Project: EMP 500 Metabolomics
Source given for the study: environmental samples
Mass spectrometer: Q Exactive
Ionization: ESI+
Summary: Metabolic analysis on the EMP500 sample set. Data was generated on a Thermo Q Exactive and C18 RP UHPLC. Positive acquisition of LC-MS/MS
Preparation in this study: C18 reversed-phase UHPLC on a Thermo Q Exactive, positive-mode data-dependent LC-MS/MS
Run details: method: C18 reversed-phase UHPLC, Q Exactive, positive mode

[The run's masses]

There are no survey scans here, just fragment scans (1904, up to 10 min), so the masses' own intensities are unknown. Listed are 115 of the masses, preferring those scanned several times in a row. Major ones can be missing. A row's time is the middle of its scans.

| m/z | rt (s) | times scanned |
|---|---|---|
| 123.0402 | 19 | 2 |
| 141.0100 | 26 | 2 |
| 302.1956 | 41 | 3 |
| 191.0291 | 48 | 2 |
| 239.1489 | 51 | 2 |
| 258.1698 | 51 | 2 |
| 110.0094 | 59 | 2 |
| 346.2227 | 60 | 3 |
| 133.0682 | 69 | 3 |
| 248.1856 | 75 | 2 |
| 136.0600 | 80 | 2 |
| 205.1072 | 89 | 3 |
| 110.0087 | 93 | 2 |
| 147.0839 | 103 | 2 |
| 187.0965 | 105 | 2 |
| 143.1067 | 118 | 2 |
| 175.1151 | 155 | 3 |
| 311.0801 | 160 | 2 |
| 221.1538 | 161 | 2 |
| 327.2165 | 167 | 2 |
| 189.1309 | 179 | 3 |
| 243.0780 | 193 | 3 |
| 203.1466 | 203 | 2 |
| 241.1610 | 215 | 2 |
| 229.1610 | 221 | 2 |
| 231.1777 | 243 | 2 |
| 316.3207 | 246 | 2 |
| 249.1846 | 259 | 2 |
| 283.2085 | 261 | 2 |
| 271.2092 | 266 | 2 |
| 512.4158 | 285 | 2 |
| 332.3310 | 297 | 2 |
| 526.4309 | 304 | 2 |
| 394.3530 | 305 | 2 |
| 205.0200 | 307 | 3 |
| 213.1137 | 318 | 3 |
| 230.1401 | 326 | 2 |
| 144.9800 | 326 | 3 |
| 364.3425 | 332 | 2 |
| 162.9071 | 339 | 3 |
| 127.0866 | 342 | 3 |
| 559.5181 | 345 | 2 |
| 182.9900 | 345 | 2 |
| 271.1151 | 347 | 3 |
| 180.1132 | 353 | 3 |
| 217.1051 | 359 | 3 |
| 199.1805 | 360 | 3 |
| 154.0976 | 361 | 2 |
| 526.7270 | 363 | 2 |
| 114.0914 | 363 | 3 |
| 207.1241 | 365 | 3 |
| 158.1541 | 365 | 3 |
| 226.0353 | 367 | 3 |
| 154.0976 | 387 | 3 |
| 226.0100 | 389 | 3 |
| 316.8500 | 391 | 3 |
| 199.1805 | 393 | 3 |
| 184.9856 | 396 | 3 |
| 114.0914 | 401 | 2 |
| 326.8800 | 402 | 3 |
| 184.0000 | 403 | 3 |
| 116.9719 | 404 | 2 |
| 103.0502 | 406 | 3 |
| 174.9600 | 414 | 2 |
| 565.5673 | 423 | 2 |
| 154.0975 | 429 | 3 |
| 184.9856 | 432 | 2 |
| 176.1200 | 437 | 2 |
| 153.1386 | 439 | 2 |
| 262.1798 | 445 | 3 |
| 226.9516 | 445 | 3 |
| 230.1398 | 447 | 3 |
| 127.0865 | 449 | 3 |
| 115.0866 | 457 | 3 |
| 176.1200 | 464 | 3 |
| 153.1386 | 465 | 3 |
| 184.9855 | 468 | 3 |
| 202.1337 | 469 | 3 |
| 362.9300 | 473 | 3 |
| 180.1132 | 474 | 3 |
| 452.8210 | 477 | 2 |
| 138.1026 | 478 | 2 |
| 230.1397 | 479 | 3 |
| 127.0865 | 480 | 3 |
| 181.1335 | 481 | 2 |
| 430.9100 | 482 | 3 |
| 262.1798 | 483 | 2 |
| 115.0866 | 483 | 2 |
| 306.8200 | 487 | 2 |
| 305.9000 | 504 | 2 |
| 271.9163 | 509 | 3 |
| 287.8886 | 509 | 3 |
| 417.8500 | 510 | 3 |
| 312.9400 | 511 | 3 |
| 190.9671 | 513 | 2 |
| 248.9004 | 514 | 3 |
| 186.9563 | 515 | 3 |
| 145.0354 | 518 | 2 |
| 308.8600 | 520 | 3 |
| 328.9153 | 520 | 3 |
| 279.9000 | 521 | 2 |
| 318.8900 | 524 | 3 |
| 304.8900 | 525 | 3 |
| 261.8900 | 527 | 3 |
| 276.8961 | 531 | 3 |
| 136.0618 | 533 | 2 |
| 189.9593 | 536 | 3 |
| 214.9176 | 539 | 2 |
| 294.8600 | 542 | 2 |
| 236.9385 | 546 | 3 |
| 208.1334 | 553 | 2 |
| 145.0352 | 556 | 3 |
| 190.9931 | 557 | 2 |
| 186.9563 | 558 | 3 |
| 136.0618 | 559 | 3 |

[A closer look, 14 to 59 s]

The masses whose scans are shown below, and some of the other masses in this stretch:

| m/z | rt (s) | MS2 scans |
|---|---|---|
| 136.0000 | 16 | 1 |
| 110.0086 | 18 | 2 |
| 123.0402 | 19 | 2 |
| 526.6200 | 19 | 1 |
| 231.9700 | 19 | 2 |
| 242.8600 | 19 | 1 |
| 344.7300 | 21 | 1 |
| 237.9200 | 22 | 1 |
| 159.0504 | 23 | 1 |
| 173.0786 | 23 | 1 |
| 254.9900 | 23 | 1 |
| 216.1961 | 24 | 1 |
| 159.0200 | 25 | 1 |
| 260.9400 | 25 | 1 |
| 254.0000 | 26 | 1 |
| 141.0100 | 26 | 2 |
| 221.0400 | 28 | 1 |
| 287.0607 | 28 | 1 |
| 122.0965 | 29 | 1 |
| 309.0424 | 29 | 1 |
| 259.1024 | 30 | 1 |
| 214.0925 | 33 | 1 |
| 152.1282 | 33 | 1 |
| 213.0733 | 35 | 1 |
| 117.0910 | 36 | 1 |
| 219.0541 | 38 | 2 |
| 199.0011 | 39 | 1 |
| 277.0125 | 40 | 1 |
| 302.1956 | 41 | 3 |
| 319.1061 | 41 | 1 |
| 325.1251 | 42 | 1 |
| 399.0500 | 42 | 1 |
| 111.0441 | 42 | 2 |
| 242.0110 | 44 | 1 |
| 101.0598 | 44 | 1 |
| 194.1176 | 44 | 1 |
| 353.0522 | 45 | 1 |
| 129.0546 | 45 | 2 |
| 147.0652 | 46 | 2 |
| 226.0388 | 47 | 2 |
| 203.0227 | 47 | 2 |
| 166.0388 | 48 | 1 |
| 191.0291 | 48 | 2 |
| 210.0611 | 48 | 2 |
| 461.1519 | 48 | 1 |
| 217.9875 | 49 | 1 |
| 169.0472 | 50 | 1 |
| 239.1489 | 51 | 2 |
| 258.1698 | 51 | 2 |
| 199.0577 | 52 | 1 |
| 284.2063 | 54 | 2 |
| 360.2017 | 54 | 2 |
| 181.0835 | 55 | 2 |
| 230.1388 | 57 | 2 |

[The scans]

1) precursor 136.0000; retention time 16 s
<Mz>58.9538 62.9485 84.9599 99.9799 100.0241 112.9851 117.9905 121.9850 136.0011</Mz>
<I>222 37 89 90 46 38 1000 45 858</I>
Ion formula C4H3NNaO3+; adduct and structure open. Possibly formed in the source. Confidence 0.92.
Fragment ions:
- 136.0011: C4H3NNaO3+ precursor
- 121.9850: C3HNNaO3+
- 117.9905: C4HNNaO2+

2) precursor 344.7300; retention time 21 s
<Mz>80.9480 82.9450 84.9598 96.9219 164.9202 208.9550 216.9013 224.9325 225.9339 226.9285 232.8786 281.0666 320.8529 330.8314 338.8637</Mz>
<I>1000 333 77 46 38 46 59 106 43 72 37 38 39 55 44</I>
Likely inorganic or metal-containing ion. Confidence 0.65.

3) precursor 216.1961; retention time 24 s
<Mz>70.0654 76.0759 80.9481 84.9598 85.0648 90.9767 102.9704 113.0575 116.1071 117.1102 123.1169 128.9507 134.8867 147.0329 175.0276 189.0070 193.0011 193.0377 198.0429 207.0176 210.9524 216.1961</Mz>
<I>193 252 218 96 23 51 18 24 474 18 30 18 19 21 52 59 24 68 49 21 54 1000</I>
Ion C12H26NO2+, likely [M+H]+ of C12H25NO2; structure open. Confidence 0.96.
Chance of each structure for C12H25NO2 [M+H]+:
- 0.17 1-(2-hydroxypropyl)-2,2,6,6-tetramethylpiperidin-4-ol, CC(O)CN1C(C)(C)CC(O)CC1(C)C
- 0.09 1-(3-hydroxypropyl)-2,2,6,6-tetramethylpiperidin-4-ol, CC1(C)CC(O)CC(C)(C)N1CCCO (in silico)
- 0.05 1-(2-methoxyethyl)-2,2,6,6-tetramethylpiperidin-4-ol, COCCN1C(C)(C)CC(O)CC1(C)C
- 0.69 not listed
Fragment ions:
- 216.1961: C12H26NO2+ precursor
- 123.1169: C9H15+
- 116.1071: C6H14NO+
- 85.0648: C5H9O+
- 76.0759: C3H10NO+
- 70.0654: C4H8N+

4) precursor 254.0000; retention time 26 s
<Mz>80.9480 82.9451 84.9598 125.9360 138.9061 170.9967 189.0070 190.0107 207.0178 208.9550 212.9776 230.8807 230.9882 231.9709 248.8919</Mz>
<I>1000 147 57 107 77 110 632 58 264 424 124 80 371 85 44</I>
Likely inorganic or metal-containing ion. Confidence 0.65.

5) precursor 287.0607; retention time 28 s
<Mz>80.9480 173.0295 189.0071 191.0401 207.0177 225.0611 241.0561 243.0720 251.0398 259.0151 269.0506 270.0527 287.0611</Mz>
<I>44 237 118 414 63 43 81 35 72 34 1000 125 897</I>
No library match. No formula scored well. Losses from the precursor: H2O to 269.0506.

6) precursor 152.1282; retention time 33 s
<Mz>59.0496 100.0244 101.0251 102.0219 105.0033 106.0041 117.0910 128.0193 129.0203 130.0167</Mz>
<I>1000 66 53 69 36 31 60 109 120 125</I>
Ion C6H18NO3+, likely [M+NH4]+ of C6H14O3; structure open. Confidence 0.93. Likely class: Organooxygen compounds.
Chance of each structure for C6H14O3 [M+NH4]+:
- 0.11 poly(propylene glycol) macromolecule, CC(O)COC(C)CO
- 0.07 1,1'-oxydi-2-propanol, CC(O)COCC(C)O
- 0.82 not listed
Fragment ions:
- 117.0910: C6H13O2+
- 59.0496: C3H7O+

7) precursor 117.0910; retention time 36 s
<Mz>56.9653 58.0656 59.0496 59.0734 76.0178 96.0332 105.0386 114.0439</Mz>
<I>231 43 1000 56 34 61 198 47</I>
Ion formula C6H13O2+; adduct and structure open. Confidence 0.99.
Fragment ions:
- 59.0496: C3H7O+

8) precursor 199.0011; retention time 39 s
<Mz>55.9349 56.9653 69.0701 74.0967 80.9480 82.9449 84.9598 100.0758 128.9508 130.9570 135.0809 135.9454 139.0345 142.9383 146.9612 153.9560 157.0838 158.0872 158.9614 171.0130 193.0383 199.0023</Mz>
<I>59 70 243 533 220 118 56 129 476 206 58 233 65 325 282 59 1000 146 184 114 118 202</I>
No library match. No formula scored well. Losses from the precursor: C4H8 to 142.9383.

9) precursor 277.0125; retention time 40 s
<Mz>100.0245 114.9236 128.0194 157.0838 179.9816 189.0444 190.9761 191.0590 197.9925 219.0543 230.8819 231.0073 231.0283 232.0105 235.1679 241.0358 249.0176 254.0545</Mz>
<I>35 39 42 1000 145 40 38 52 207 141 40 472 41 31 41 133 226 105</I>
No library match. No formula scored well. Losses from the precursor: CO to 249.0176, HCl to 241.0358, CH2O2 to 231.0073.

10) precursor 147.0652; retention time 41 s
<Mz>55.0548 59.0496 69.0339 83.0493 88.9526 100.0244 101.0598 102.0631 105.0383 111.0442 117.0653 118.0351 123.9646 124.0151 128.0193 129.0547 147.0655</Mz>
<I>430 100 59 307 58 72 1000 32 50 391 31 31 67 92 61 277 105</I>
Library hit: adipic acid; C6H10O4; [M+H]+; C(=O)(O)CCCCC(=O)O. Compound class: Lipids and lipid-like molecules / Fatty Acyls.
Fragment ions:
- 147.0655: C6H11O4+ precursor
- 129.0547: C6H9O3+
- 111.0442: C6H7O2+
- 101.0598: C5H9O2+
- 83.0493: C5H7O+
- 59.0496: C3H7O+
- 55.0548: C4H7+

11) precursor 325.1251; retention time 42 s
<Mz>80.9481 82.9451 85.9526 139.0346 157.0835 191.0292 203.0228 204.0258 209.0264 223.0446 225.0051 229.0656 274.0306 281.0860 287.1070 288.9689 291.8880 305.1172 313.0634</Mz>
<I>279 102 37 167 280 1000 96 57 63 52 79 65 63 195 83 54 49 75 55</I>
Best ion formula, uncertain: C14H22NaO7+. Another ion of the same compound would help confirm this. Much of the strong signal is not assigned to this ion.

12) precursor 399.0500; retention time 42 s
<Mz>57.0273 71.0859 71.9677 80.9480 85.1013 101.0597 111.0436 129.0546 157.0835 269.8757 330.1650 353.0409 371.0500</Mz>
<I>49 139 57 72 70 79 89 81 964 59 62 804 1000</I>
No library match. No formula scored well. Low-mass fragments fit 129.0546 C6H9O3+, 85.1013 C6H13+, 71.0859 C5H11+.

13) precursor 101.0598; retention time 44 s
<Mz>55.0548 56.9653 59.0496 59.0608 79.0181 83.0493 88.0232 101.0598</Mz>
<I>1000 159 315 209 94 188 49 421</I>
Ion formula C5H9O2+; adduct and structure open. Confidence 1.00. Likely class: Lactones. Possibly formed in the source.
Fragment ions:
- 101.0598: C5H9O2+ precursor
- 83.0493: C5H7O+
- 59.0496: C3H7O+
- 55.0548: C4H7+

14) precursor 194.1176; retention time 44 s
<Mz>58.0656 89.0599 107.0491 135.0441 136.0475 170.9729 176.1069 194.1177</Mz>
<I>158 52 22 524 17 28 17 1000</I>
Ion C11H16NO2+, likely [M]+ of C11H16NO2; structure open. Confidence 0.87.
Chance of each structure for C11H16NO2 [M]+:
- 0.57 (4-carboxyphenyl)methyl-trimethylazanium, C[N+](C)(C)Cc1ccc(C(=O)O)cc1
- 0.06 (3-carboxyphenyl)methyl-trimethylazanium, C[N+](C)(C)Cc1cccc(C(=O)O)c1
- 0.37 not listed
Fragment ions:
- 194.1177: C11H16NO2+ precursor
- 135.0441: C8H7O2+
- 107.0491: C7H7O+
- 58.0656: C3H8N+

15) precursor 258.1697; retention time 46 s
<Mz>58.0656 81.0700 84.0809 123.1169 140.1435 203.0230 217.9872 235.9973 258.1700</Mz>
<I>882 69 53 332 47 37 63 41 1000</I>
Ion C13H24NO4+, likely [M+H]+ of C13H23NO4; structure open. Confidence 0.97.
Chance of each structure for C13H23NO4 [M+H]+:
- 0.39 4-oxo-4-(2,2,6,6-tetramethylpiperidin-4-yl)oxybutanoic acid, CC1(C)CC(OC(=O)CCC(=O)O)CC(C)(C)N1
- 0.07 COC(=O)CC(=O)OC1CC(C)(C)NC(C)(C)C1
- 0.54 not listed
Fragment ions:
- 258.1700: C13H24NO4+ precursor
- 140.1435: C9H18N+
- 123.1169: C9H15+
- 84.0809: C5H10N+
- 81.0700: C6H9+
- 58.0656: C3H8N+

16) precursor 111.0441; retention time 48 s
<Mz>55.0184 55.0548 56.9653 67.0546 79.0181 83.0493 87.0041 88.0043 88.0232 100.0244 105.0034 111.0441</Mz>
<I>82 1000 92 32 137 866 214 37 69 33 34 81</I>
Elutes with scan 10, and together they fit one molecule, C6H10O4, as [M+H]+ there and [M+H-2H2O]+ here. The ion is then C6H7O2+.
Chance of each structure:
- 0.20 4-hydroxy-3-methoxycyclopent-2-en-1-one, COC1=CC(=O)CC1O as [M+H-H2O]+
- 0.07 Hydroquinone, Oc1ccc(O)cc1 as [M+H]+
- 0.73 not listed
Fragment ions:
- 111.0441: C6H7O2+ precursor
- 83.0493: C5H7O+
- 79.0181: C5H3O+
- 55.0548: C4H7+
- 55.0184: C3H3O+

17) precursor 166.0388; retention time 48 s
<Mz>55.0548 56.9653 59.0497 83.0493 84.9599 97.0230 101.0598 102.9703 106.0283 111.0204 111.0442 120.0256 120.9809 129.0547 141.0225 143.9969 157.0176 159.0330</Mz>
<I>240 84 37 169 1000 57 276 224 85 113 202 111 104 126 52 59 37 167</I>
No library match. No formula scored well. Losses from the precursor: C2H7N to 120.9809. Low-mass fragments fit 101.0598 C5H9O2+.

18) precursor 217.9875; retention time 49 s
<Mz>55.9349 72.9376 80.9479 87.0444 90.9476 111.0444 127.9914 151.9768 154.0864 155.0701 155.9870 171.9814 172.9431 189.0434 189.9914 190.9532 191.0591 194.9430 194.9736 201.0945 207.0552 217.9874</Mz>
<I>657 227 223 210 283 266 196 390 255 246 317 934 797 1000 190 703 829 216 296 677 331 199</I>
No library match. No formula scored well. Losses from the precursor: CH2O2 to 171.9814, C6H10O5 to 55.9349.

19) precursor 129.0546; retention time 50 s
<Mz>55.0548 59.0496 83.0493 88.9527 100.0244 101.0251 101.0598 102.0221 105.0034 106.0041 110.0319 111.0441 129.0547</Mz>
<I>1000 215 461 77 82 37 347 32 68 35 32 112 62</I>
Comes out with scan 10, and the two masses fit one molecule, C6H10O4, as [M+H]+ there and [M+H-H2O]+ here. The ion is then C6H9O3+.
Fragment ions:
- 129.0547: C6H9O3+ precursor
- 111.0441: C6H7O2+
- 101.0598: C5H9O2+
- 83.0493: C5H7O+
- 59.0496: C3H7O+
- 55.0548: C4H7+

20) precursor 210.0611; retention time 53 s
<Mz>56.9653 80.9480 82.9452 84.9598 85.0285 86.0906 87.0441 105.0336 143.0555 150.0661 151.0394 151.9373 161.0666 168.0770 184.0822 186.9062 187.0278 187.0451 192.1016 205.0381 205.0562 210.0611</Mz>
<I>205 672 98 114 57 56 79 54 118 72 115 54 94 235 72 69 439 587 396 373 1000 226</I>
Best ion formula, uncertain: C6H12NO7+. The call may need more than this one scan. Much of the strong signal is not assigned to this ion.

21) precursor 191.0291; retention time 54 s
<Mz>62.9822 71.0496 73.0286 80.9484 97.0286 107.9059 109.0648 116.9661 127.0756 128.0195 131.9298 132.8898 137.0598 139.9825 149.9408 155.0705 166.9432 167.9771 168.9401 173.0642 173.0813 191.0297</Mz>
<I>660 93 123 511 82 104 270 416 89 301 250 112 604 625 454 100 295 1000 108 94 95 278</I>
This mass peaks at the same time as that of scan 10, and together they fit one molecule, C6H10O4, as [M+H]+ there and [M+2Na-H]+ here. Without that clue: Likely inorganic or metal-containing ion. A better scan would help confirm this. Confidence 0.78.

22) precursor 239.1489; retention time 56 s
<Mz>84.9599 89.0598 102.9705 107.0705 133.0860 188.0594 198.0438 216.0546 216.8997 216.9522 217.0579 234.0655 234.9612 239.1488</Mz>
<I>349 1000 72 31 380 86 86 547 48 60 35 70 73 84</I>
Ion formula C10H23O6+; adduct and structure open. Confidence 1.00. Likely class: Organooxygen compounds. Possibly formed in the source.
Fragment ions:
- 239.1488: C10H23O6+ precursor
- 133.0860: C6H13O3+
- 89.0598: C4H9O2+

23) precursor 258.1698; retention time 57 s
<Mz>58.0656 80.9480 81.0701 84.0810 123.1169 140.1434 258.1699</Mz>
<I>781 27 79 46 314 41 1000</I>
Ion C13H24NO4+, likely [M+H]+ of C13H23NO4; structure open. Confidence 0.99.
Chance of each structure for C13H23NO4 [M+H]+:
- 0.39 4-oxo-4-(2,2,6,6-tetramethylpiperidin-4-yl)oxybutanoic acid, CC1(C)CC(OC(=O)CCC(=O)O)CC(C)(C)N1
- 0.07 COC(=O)CC(=O)OC1CC(C)(C)NC(C)(C)C1
- 0.54 not listed
Fragment ions:
- 258.1699: C13H24NO4+ precursor
- 140.1434: C9H18N+
- 123.1169: C9H15+
- 84.0810: C5H10N+
- 81.0701: C6H9+
- 58.0656: C3H8N+

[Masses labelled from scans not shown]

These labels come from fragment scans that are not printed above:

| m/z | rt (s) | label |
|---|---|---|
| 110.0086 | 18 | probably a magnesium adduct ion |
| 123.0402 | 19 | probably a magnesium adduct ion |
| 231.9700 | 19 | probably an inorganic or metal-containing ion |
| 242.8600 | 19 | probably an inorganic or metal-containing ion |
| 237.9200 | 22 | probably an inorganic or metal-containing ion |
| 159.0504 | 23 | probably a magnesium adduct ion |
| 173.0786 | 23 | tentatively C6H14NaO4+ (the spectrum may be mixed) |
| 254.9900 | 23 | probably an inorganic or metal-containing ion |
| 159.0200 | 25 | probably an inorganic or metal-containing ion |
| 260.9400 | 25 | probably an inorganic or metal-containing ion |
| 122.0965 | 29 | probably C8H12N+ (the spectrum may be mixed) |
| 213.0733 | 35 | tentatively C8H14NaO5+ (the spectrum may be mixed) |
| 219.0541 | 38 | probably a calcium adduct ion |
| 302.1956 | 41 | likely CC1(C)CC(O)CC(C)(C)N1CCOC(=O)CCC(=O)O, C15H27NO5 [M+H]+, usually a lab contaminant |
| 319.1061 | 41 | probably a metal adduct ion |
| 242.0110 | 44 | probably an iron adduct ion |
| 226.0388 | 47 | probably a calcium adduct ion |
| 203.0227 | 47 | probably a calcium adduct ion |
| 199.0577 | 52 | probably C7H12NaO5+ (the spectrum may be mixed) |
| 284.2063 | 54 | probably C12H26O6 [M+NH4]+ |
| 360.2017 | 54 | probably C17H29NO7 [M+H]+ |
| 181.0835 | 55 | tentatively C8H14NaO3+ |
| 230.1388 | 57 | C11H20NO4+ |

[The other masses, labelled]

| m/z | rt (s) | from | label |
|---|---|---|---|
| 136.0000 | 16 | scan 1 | probably C4H3NNaO3+ |
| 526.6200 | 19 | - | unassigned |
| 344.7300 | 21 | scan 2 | probably an inorganic or metal-containing ion |
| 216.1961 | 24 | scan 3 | probably C12H25NO2 [M+H]+ |
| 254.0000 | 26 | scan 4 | probably an inorganic or metal-containing ion |
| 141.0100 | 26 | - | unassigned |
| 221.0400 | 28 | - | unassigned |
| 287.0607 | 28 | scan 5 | unassigned |
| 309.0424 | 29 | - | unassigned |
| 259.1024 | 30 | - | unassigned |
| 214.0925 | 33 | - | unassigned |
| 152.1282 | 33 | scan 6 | probably C6H14O3 [M+NH4]+ |
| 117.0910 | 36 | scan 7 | C6H13O2+ |
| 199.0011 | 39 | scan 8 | unassigned |
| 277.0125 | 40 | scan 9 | unassigned |
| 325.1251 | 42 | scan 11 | tentatively C14H22NaO7+ (the spectrum may be mixed) |
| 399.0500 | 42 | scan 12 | unassigned |
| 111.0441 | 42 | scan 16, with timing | probably [M+H-2H2O]+ of the molecule that gives 147.0652 (putatively adipic acid) |
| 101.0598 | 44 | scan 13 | C5H9O2+ |
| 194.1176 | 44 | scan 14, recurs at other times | probably C11H16NO2 [M]+ (perhaps background, or a peak's tail) |
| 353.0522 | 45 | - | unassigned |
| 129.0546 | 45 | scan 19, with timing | probably [M+H-H2O]+ of the molecule that gives 147.0652 (putatively adipic acid) |
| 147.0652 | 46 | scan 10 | putatively adipic acid, C6H10O4 [M+H]+ |
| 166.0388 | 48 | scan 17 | unassigned |
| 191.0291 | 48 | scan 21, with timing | probably [M+2Na-H]+ of the molecule that gives 147.0652 (putatively adipic acid) |
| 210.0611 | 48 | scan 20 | tentatively C6H12NO7+ (the spectrum may be mixed) |
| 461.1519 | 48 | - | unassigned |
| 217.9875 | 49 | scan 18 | unassigned |
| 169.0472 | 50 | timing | probably [M+Na]+ of the molecule that gives 147.0652 (putatively adipic acid) |
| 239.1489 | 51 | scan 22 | C10H23O6+ |
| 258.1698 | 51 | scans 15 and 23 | probably C13H23NO4 [M+H]+ |

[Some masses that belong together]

- At 46 s, 5 masses probably come from one molecule, putatively adipic acid (C6H10O4): 147.0652 [M+H]+, 169.0472 [M+Na]+, 129.0546 [M+H-H2O]+, 111.0441 [M+H-2H2O]+ and 191.0291 [M+2Na-H]+.